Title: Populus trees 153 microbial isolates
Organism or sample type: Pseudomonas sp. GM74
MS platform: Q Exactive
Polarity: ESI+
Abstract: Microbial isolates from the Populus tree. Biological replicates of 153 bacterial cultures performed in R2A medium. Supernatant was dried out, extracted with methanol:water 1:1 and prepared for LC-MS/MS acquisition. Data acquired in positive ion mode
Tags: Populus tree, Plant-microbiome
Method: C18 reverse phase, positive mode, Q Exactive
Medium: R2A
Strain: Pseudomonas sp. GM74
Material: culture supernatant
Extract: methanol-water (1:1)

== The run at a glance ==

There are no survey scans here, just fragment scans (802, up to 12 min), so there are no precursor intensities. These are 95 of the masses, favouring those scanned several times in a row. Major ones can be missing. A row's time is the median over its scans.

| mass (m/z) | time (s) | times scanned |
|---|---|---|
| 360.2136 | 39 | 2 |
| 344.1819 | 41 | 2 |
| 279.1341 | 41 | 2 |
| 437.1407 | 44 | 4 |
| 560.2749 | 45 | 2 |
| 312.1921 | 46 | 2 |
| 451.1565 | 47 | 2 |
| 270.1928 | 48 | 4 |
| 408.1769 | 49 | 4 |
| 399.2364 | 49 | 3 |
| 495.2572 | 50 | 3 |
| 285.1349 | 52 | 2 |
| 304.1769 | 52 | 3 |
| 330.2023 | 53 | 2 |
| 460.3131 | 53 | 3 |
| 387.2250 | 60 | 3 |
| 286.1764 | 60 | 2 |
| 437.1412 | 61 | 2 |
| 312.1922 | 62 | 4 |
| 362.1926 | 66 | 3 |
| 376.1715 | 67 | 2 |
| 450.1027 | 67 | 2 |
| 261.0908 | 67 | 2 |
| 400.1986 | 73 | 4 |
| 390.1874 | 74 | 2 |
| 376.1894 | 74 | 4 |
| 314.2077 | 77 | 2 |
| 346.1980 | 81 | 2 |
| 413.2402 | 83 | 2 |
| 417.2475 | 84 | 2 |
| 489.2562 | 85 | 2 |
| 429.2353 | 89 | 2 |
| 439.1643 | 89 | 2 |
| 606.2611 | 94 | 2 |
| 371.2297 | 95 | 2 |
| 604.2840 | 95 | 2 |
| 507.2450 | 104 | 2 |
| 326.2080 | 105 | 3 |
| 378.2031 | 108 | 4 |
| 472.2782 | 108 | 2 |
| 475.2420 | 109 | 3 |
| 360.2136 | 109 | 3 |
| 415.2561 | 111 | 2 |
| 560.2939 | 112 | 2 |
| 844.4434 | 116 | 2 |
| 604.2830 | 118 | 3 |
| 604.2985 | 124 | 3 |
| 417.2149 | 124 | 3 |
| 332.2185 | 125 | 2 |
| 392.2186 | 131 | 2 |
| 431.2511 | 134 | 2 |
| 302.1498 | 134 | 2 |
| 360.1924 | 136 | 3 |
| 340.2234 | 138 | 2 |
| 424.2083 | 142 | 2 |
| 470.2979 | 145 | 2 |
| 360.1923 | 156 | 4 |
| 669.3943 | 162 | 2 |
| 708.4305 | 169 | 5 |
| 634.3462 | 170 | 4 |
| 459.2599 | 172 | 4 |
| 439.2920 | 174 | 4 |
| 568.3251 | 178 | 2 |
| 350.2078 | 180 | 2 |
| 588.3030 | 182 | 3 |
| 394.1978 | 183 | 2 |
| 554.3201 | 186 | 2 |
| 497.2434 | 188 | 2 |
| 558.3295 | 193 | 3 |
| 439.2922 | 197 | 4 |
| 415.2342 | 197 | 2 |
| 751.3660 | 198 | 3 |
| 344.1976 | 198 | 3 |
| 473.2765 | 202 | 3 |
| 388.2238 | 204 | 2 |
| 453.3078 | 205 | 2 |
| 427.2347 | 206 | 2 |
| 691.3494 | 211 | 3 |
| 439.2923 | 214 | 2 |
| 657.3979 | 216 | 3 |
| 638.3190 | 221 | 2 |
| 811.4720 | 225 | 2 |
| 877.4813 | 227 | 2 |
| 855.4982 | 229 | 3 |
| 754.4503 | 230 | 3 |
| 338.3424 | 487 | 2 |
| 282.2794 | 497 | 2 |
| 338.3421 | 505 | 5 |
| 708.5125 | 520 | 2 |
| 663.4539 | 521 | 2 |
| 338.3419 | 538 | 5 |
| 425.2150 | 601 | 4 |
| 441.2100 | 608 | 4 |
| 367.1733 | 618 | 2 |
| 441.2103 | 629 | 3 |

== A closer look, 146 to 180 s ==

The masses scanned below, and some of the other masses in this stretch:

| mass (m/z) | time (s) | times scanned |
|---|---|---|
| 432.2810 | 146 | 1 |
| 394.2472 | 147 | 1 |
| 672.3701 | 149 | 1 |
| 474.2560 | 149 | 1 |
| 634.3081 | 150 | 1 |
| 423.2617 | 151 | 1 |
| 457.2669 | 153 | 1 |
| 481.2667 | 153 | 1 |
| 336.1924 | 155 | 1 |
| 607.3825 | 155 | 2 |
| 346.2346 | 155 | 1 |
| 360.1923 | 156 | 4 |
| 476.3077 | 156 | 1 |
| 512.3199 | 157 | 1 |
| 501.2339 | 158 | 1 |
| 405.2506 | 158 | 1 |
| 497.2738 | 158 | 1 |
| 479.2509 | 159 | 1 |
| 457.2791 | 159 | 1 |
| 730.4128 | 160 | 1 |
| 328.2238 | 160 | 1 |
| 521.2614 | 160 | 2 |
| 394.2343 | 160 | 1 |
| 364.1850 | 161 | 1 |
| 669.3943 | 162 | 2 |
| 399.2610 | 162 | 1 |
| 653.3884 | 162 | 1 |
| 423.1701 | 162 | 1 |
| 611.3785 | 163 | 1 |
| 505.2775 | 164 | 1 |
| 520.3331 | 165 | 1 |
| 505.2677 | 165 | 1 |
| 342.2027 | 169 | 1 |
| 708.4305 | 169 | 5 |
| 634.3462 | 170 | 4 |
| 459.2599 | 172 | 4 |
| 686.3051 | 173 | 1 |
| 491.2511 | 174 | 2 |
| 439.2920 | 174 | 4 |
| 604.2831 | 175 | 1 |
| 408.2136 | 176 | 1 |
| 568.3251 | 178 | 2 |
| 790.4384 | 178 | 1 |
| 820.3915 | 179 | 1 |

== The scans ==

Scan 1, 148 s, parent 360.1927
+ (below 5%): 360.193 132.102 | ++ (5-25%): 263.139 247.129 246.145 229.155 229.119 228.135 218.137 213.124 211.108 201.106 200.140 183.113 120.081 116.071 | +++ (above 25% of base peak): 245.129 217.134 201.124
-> Reads as calcium adduct ion (CaC15H32N2O5+). Confidence 0.52.

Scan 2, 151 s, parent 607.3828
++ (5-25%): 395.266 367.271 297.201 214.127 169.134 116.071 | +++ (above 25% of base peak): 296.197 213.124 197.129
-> Tentatively CC(C)C(NC(=O)C1CCCN1)C(=O)NC(C(=O)NC(C(=O)N1CCCC1C(=O)N1CCCC1C(=O)O)C(C)C)C(C)C or a related isomer (C30H50N6O7, [M+H]+). Confidence 0.65. Likely class: Polypeptides.
Peak formulas, by exact mass: m/z 395.266 C20H35N4O4+; m/z 367.271 C19H35N4O3+; m/z 296.197 C15H26N3O3+; m/z 213.124 C10H17N2O3+; m/z 197.129 C10H17N2O2+; m/z 169.134 C9H17N2O+; m/z 116.071 C5H10NO2+

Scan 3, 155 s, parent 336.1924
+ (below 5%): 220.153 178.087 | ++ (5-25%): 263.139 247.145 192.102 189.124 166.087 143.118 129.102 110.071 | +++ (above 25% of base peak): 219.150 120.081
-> Tentatively Phe-Val-Ala, CC(NC(=O)C(NC(=O)C(N)Cc1ccccc1)C(C)C)C(=O)O or a related isomer (C17H25N3O4, [M+H]+). Confidence 0.50.
Ranked candidates for C17H25N3O4 [M+H]+: Phe-Val-Ala, CC(NC(=O)C(NC(=O)C(N)Cc1ccccc1)C(C)C)C(=O)O, p=20%; something else, p=80%
Peak formulas, by exact mass: m/z 263.139 C14H19N2O3+; m/z 247.145 C14H19N2O2+; m/z 219.150 C13H19N2O+; m/z 192.102 C11H14NO2+; m/z 189.124 C8H17N2O3+; m/z 178.087 C10H12NO2+; m/z 166.087 C9H12NO2+; m/z 143.118 C7H15N2O+; m/z 110.071 C5H8N3+

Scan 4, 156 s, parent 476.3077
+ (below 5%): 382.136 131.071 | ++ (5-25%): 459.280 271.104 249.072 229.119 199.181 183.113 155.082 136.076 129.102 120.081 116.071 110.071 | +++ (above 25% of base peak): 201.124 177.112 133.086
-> Likely decaethylene glycol, OCCOCCOCCOCCOCCOCCOCCOCCOCCOCCO or a close isomer (C20H42O11, [M+NH4]+). Confidence 0.80.
Ranked candidates for C20H42O11 [M+NH4]+: decaethylene glycol, OCCOCCOCCOCCOCCOCCOCCOCCOCCOCCO, p=36%; something else, p=64%
Peak formulas, by exact mass: m/z 459.280 C20H43O11+; m/z 177.112 C8H17O4+; m/z 133.086 C6H13O3+; m/z 131.071 C6H11O3+

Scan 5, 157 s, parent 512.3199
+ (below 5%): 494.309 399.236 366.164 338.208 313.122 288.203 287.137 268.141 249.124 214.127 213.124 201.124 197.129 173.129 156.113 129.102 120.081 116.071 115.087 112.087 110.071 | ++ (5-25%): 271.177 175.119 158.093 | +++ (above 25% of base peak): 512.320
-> C23H42N7O6+; most likely C23H41N7O6 as [M+H]+. No structure assigned. Confidence 0.79.
Peak formulas, by exact mass: m/z 512.320 C23H42N7O6+ (precursor); m/z 494.309 C23H40N7O5+; m/z 399.236 C17H31N6O5+; m/z 338.208 C17H28N3O4+; m/z 288.203 C12H26N5O3+; m/z 271.177 C12H23N4O3+; m/z 268.141 C11H18N5O3+; m/z 249.124 C13H17N2O3+; m/z 213.124 C10H17N2O3+; m/z 201.124 C9H17N2O3+; m/z 197.129 C10H17N2O2+; m/z 175.119 C6H15N4O2+; m/z 173.129 C8H17N2O2+; m/z 158.093 C6H12N3O2+; m/z 156.113 C7H14N3O+; m/z 116.071 C5H10NO2+; m/z 115.087 C5H11N2O+; m/z 112.087 C5H10N3+; m/z 110.071 C5H8N3+

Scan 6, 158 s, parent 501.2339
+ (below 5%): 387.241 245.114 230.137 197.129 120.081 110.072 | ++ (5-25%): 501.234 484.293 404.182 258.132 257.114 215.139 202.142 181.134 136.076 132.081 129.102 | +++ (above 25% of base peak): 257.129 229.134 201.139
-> Ion formula probably C25H33N4O7+. Confidence 0.59.
Peak formulas, by exact mass: m/z 501.234 C25H33N4O7+ (precursor); m/z 404.182 C20H26N3O6+; m/z 257.129 C15H17N2O2+; m/z 257.114 C11H17N2O5+; m/z 245.114 C10H17N2O5+; m/z 229.134 C14H17N2O+; m/z 215.139 C10H19N2O3+; m/z 201.139 C13H17N2+; m/z 197.129 C10H17N2O2+; m/z 181.134 C10H17N2O+; m/z 136.076 C8H10NO+; m/z 132.081 C9H10N+; m/z 110.072 C5H8N3+

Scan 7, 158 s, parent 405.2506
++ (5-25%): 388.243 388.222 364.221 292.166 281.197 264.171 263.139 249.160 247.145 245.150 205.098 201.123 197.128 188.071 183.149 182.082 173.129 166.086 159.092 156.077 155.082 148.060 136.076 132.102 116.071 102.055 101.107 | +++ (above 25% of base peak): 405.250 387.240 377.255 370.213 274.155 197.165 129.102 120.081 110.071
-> C21H33N4O4+; most likely C21H32N4O4 as [M+H]+. No structure assigned. Confidence 0.83.
Peak formulas, by exact mass: m/z 405.250 C21H33N4O4+ (precursor); m/z 388.222 C21H30N3O4+; m/z 387.240 C21H31N4O3+; m/z 377.255 C20H33N4O3+; m/z 370.213 C21H28N3O3+; m/z 292.166 C15H22N3O3+; m/z 281.197 C14H25N4O2+; m/z 274.155 C15H20N3O2+; m/z 264.171 C14H22N3O2+; m/z 263.139 C14H19N2O3+; m/z 249.160 C14H21N2O2+; m/z 247.145 C14H19N2O2+; m/z 245.150 C11H21N2O4+; m/z 205.098 C11H13N2O2+; m/z 201.123 C9H17N2O3+; m/z 197.165 C11H21N2O+; m/z 197.128 C10H17N2O2+; m/z 188.071 C11H10NO2+; m/z 183.149 C10H19N2O+; m/z 182.082 C9H12NO3+; m/z 173.129 C8H17N2O2+; m/z 166.086 C9H12NO2+; m/z 159.092 C10H11N2+; m/z 156.077 C6H10N3O2+; m/z 155.082 C7H11N2O2+; m/z 148.060 C5H10NO4+; m/z 136.076 C8H10NO+; m/z 132.102 C6H14NO2+; m/z 116.071 C5H10NO2+; m/z 110.071 C5H8N3+; m/z 102.055 C4H8NO2+; m/z 101.107 C5H13N2+

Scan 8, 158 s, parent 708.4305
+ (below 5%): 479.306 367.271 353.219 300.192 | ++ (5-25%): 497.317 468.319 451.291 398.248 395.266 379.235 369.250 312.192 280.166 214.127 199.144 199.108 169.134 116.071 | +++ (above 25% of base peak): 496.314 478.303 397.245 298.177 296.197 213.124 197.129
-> Likely CC(C)C(NC(=O)C(NC(=O)C1CCCN1C(=O)C(N)C(C)O)C(C)C)C(=O)NC(C(=O)N1CCCC1C(=O)N1CCCC1C(=O)O)C(C)C or a close isomer (C34H57N7O9, [M+H]+). Confidence 0.80. Likely class: Polypeptides.
Peak formulas, by exact mass: m/z 496.314 C24H42N5O6+; m/z 395.266 C20H35N4O4+; m/z 379.235 C19H31N4O4+; m/z 369.250 C18H33N4O4+; m/z 367.271 C19H35N4O3+; m/z 296.197 C15H26N3O3+; m/z 280.166 C14H22N3O3+; m/z 213.124 C10H17N2O3+; m/z 199.144 C10H19N2O2+; m/z 199.108 C9H15N2O3+; m/z 197.129 C10H17N2O2+; m/z 169.134 C9H17N2O+; m/z 116.071 C5H10NO2+

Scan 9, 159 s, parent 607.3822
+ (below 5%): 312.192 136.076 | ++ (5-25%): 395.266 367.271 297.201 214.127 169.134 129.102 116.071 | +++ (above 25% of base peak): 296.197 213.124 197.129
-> Tentatively CC(C)C(NC(=O)C1CCCN1)C(=O)NC(C(=O)NC(C(=O)N1CCCC1C(=O)N1CCCC1C(=O)O)C(C)C)C(C)C or a related isomer (C30H50N6O7, [M+H]+). Confidence 0.65. Likely class: Polypeptides.
Peak formulas, by exact mass: m/z 395.266 C20H35N4O4+; m/z 367.271 C19H35N4O3+; m/z 312.192 C15H26N3O4+; m/z 296.197 C15H26N3O3+; m/z 213.124 C10H17N2O3+; m/z 197.129 C10H17N2O2+; m/z 169.134 C9H17N2O+; m/z 136.076 C8H10NO+; m/z 116.071 C5H10NO2+

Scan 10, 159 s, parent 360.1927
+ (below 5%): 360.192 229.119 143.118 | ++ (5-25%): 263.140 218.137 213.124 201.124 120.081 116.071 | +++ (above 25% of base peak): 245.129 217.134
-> Likely Phe-Pro-Pro, NC(Cc1ccccc1)C(=O)N1CCCC1C(=O)N1CCCC1C(=O)O or a close isomer (C19H25N3O4, [M+H]+). Confidence 0.73.
Peak formulas, by exact mass: m/z 360.192 C19H26N3O4+ (precursor); m/z 263.140 C14H19N2O3+; m/z 245.129 C14H17N2O2+; m/z 229.119 C10H17N2O4+; m/z 217.134 C13H17N2O+; m/z 213.124 C10H17N2O3+; m/z 201.124 C9H17N2O3+; m/z 143.118 C7H15N2O+; m/z 116.071 C5H10NO2+

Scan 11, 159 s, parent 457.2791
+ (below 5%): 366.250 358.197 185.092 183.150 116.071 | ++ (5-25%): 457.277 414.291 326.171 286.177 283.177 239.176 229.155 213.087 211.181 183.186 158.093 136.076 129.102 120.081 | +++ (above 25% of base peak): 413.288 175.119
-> By mass alone: 158.093 C6H12N3O2+, 136.076 C8H10NO+. No confident formula. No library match.

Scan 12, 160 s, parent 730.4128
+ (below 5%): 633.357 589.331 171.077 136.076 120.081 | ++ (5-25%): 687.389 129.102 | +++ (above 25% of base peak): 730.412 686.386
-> Tentatively CC(C)C(NC(=O)C(NC(=O)C1CCCN1C(=O)C(N)C(C)O)C(C)C)C(=O)NC(C(=O)N1CCCC1C(=O)N1CCCC1C(=O)O)C(C)C or a related isomer (C34H57N7O9, [M+Na]+). Confidence 0.70. Likely class: Polypeptides. This ion alone may not settle the call.
Peak formulas, by exact mass: m/z 730.412 C34H57N7NaO9+ (precursor); m/z 633.357 C29H50N6NaO8+; m/z 589.331 C27H46N6NaO7+; m/z 171.077 C7H11N2O3+; m/z 136.076 C8H10NO+

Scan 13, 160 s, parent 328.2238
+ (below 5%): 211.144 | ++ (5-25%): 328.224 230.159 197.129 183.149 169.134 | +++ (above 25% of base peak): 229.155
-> Tentatively Diprotin B, CC(C)CC(NC(=O)C1CCCN1C(=O)C(N)C(C)C)C(=O)O or a related isomer (C16H29N3O4, [M+H]+). Confidence 0.53.
Ranked candidates for C16H29N3O4 [M+H]+: Diprotin B, CC(C)CC(NC(=O)C1CCCN1C(=O)C(N)C(C)C)C(=O)O, p=31%; CCC(C)C(NC(=O)C1CCCN1C(=O)C(N)C(C)C)C(=O)O, p=31%; something else, p=38%
Peak formulas, by exact mass: m/z 328.224 C16H30N3O4+ (precursor); m/z 229.155 C11H21N2O3+; m/z 211.144 C11H19N2O2+; m/z 197.129 C10H17N2O2+; m/z 183.149 C10H19N2O+; m/z 169.134 C9H17N2O+

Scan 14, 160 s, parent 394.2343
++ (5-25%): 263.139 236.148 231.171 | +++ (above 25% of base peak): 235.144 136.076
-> C20H32N3O5+; most likely C20H31N3O5 as [M+H]+. No structure assigned. Confidence 0.99.
Ranked candidates for C20H31N3O5 [M+H]+: Tyr-Val-Leu, CC(C)CC(NC(=O)C(NC(=O)C(N)Cc1ccc(O)cc1)C(C)C)C(=O)O, p=11%; Tyr-Val-Ile, CCC(C)C(NC(=O)C(NC(=O)C(N)Cc1ccc(O)cc1)C(C)C)C(=O)O, p=7%; something else, p=82%
Peak formulas, by exact mass: m/z 263.139 C14H19N2O3+; m/z 235.144 C13H19N2O2+; m/z 231.171 C11H23N2O3+; m/z 136.076 C8H10NO+

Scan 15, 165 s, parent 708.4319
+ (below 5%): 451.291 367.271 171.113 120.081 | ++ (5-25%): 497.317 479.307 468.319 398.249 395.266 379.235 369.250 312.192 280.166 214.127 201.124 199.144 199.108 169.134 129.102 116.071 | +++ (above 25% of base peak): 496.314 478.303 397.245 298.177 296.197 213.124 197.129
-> Likely CC(C)C(NC(=O)C(NC(=O)C1CCCN1C(=O)C(N)C(C)O)C(C)C)C(=O)NC(C(=O)N1CCCC1C(=O)N1CCCC1C(=O)O)C(C)C or a close isomer (C34H57N7O9, [M+H]+). Confidence 0.80.
Peak formulas, by exact mass: m/z 496.314 C24H42N5O6+; m/z 397.245 C19H33N4O5+; m/z 379.235 C19H31N4O4+; m/z 369.250 C18H33N4O4+; m/z 367.271 C19H35N4O3+; m/z 312.192 C15H26N3O4+; m/z 296.197 C15H26N3O3+; m/z 280.166 C14H22N3O3+; m/z 213.124 C10H17N2O3+; m/z 201.124 C9H17N2O3+; m/z 199.144 C10H19N2O2+; m/z 199.108 C9H15N2O3+; m/z 197.129 C10H17N2O2+; m/z 171.113 C8H15N2O2+; m/z 169.134 C9H17N2O+; m/z 116.071 C5H10NO2+

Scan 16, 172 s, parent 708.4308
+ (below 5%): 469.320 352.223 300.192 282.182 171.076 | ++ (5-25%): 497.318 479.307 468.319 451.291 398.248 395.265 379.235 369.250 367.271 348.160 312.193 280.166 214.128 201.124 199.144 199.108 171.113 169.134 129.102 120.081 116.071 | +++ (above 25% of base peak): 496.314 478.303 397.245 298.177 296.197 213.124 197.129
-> Likely CC(C)C(NC(=O)C(NC(=O)C1CCCN1C(=O)C(N)C(C)O)C(C)C)C(=O)NC(C(=O)N1CCCC1C(=O)N1CCCC1C(=O)O)C(C)C or a close isomer (C34H57N7O9, [M+H]+). Confidence 0.80. Likely class: Polypeptides.
Peak formulas, by exact mass: m/z 496.314 C24H42N5O6+; m/z 379.235 C19H31N4O4+; m/z 367.271 C19H35N4O3+; m/z 352.223 C18H30N3O4+; m/z 348.160 C22H22NO3+; m/z 300.192 C14H26N3O4+; m/z 298.177 C14H24N3O4+; m/z 296.197 C15H26N3O3+; m/z 282.182 C14H24N3O3+; m/z 280.166 C14H22N3O3+; m/z 213.124 C10H17N2O3+; m/z 201.124 C9H17N2O3+; m/z 199.144 C10H19N2O2+; m/z 199.108 C9H15N2O3+; m/z 197.129 C10H17N2O2+; m/z 171.113 C8H15N2O2+; m/z 171.076 C7H11N2O3+; m/z 169.134 C9H17N2O+; m/z 116.071 C5H10NO2+

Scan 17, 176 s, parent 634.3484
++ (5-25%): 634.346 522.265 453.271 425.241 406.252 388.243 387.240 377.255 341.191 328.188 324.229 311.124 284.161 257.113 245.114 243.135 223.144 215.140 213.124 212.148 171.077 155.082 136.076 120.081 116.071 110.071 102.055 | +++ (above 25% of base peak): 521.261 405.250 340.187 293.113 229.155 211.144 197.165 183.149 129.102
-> C31H48N5O9+; most likely C31H47N5O9 as [M+H]+. No structure assigned. Confidence 0.90. Likely class: Polypeptides.
Peak formulas, by exact mass: m/z 634.346 C31H48N5O9+ (precursor); m/z 521.261 C25H37N4O8+; m/z 453.271 C22H37N4O6+; m/z 425.241 C20H33N4O6+; m/z 405.250 C21H33N4O4+; m/z 340.187 C16H26N3O5+; m/z 328.188 C15H26N3O5+; m/z 324.229 C17H30N3O3+; m/z 311.124 C14H19N2O6+; m/z 293.113 C14H17N2O5+; m/z 284.161 C13H22N3O4+; m/z 257.113 C11H17N2O5+; m/z 245.114 C10H17N2O5+; m/z 243.135 C11H19N2O4+; m/z 229.155 C11H21N2O3+; m/z 223.144 C12H19N2O2+; m/z 215.140 C10H19N2O3+; m/z 213.124 C10H17N2O3+; m/z 211.144 C11H19N2O2+; m/z 197.165 C11H21N2O+; m/z 183.149 C10H19N2O+; m/z 171.077 C7H11N2O3+; m/z 155.082 C7H11N2O2+; m/z 136.076 C8H10NO+; m/z 116.071 C5H10NO2+; m/z 110.071 C5H8N3+; m/z 102.055 C4H8NO2+

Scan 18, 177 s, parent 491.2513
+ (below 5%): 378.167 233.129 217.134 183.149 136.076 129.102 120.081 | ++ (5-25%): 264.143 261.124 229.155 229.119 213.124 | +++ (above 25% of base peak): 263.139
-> Tentatively CCC(C)C(NC(=O)C(N)CC(=O)O)C(=O)N1CCCC1C(=O)NC(Cc1ccccc1)C(=O)O or a related isomer (C24H34N4O7, [M+H]+). Confidence 0.51.
Peak formulas, by exact mass: m/z 378.167 C18H24N3O6+; m/z 263.139 C14H19N2O3+; m/z 261.124 C14H17N2O3+; m/z 233.129 C13H17N2O2+; m/z 229.155 C11H21N2O3+; m/z 229.119 C10H17N2O4+; m/z 217.134 C13H17N2O+; m/z 213.124 C10H17N2O3+; m/z 183.149 C10H19N2O+; m/z 136.076 C8H10NO+

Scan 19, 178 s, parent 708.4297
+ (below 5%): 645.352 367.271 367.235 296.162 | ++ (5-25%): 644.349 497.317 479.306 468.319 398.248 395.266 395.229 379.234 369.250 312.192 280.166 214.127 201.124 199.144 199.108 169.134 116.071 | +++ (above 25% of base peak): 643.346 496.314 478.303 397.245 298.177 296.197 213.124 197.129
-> Likely CC(C)C(NC(=O)C(NC(=O)C1CCCN1C(=O)C(N)C(C)O)C(C)C)C(=O)NC(C(=O)N1CCCC1C(=O)N1CCCC1C(=O)O)C(C)C or a close isomer (C34H57N7O9, [M+H]+). Confidence 0.79. Likely class: Polypeptides.
Peak formulas, by exact mass: m/z 496.314 C24H42N5O6+; m/z 367.271 C19H35N4O3+; m/z 367.235 C18H31N4O4+; m/z 296.197 C15H26N3O3+; m/z 280.166 C14H22N3O3+; m/z 213.124 C10H17N2O3+; m/z 201.124 C9H17N2O3+; m/z 199.144 C10H19N2O2+; m/z 199.108 C9H15N2O3+; m/z 197.129 C10H17N2O2+; m/z 169.134 C9H17N2O+; m/z 116.071 C5H10NO2+

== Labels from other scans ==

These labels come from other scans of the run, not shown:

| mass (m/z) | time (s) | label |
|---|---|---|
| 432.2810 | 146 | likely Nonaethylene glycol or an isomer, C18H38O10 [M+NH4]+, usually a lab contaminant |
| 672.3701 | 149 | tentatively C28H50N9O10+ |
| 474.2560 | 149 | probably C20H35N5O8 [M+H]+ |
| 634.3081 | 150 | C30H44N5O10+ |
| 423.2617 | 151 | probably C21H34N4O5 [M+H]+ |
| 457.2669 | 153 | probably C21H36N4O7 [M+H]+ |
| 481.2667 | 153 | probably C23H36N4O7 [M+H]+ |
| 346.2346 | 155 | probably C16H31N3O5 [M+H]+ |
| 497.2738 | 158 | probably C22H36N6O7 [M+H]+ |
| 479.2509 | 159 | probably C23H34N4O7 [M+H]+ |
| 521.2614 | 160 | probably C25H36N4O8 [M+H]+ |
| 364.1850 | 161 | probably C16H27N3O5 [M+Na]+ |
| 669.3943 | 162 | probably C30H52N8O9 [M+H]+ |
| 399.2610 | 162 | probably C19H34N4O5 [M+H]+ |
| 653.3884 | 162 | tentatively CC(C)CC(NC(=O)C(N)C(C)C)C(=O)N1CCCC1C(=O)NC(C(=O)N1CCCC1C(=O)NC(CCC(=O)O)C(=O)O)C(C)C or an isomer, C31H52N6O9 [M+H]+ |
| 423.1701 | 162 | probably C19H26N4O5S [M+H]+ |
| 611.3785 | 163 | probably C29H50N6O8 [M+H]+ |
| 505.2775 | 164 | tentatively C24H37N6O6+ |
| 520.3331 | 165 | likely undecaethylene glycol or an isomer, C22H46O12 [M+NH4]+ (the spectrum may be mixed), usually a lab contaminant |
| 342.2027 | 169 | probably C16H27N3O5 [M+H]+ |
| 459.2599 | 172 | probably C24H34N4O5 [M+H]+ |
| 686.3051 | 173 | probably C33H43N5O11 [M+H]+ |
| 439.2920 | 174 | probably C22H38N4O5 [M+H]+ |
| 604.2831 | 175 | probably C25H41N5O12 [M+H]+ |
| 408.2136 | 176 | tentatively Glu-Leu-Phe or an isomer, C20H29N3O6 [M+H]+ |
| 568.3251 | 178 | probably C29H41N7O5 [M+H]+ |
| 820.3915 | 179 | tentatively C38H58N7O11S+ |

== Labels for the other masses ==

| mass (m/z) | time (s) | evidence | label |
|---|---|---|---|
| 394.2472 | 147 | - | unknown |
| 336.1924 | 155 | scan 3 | tentatively Phe-Val-Ala or an isomer, C17H25N3O4 [M+H]+ |
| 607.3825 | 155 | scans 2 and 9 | tentatively CC(C)C(NC(=O)C1CCCN1)C(=O)NC(C(=O)NC(C(=O)N1CCCC1C(=O)N1CCCC1C(=O)O)C(C)C)C(C)C or an isomer, C30H50N6O7 [M+H]+ |
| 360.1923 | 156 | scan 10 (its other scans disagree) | likely Phe-Pro-Pro or an isomer, C19H25N3O4 [M+H]+ |
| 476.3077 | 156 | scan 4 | likely decaethylene glycol or an isomer, C20H42O11 [M+NH4]+, usually a lab contaminant |
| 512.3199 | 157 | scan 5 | probably C23H41N7O6 [M+H]+ |
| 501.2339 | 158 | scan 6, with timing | tentatively C25H33N4O7+, though it may just be [M+Na]+ of the molecule that gives 479.2509 (C23H34N4O7) |
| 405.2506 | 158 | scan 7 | probably C21H32N4O4 [M+H]+ |
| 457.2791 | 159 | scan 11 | unknown |
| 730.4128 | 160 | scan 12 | tentatively CC(C)C(NC(=O)C(NC(=O)C1CCCN1C(=O)C(N)C(C)O)C(C)C)C(=O)NC(C(=O)N1CCCC1C(=O)N1CCCC1C(=O)O)C(C)C or an isomer, C34H57N7O9 [M+Na]+ |
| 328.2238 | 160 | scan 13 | tentatively Diprotin B or an isomer, C16H29N3O4 [M+H]+ |
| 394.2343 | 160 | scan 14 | probably C20H31N3O5 [M+H]+ |
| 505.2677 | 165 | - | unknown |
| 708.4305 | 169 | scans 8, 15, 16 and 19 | likely CC(C)C(NC(=O)C(NC(=O)C1CCCN1C(=O)C(N)C(C)O)C(C)C)C(=O)NC(C(=O)N1CCCC1C(=O)N1CCCC1C(=O)O)C(C)C or an isomer, C34H57N7O9 [M+H]+ |
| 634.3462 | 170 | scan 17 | probably C31H47N5O9 [M+H]+ |
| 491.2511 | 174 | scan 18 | tentatively CCC(C)C(NC(=O)C(N)CC(=O)O)C(=O)N1CCCC1C(=O)NC(Cc1ccccc1)C(=O)O or an isomer, C24H34N4O7 [M+H]+ |
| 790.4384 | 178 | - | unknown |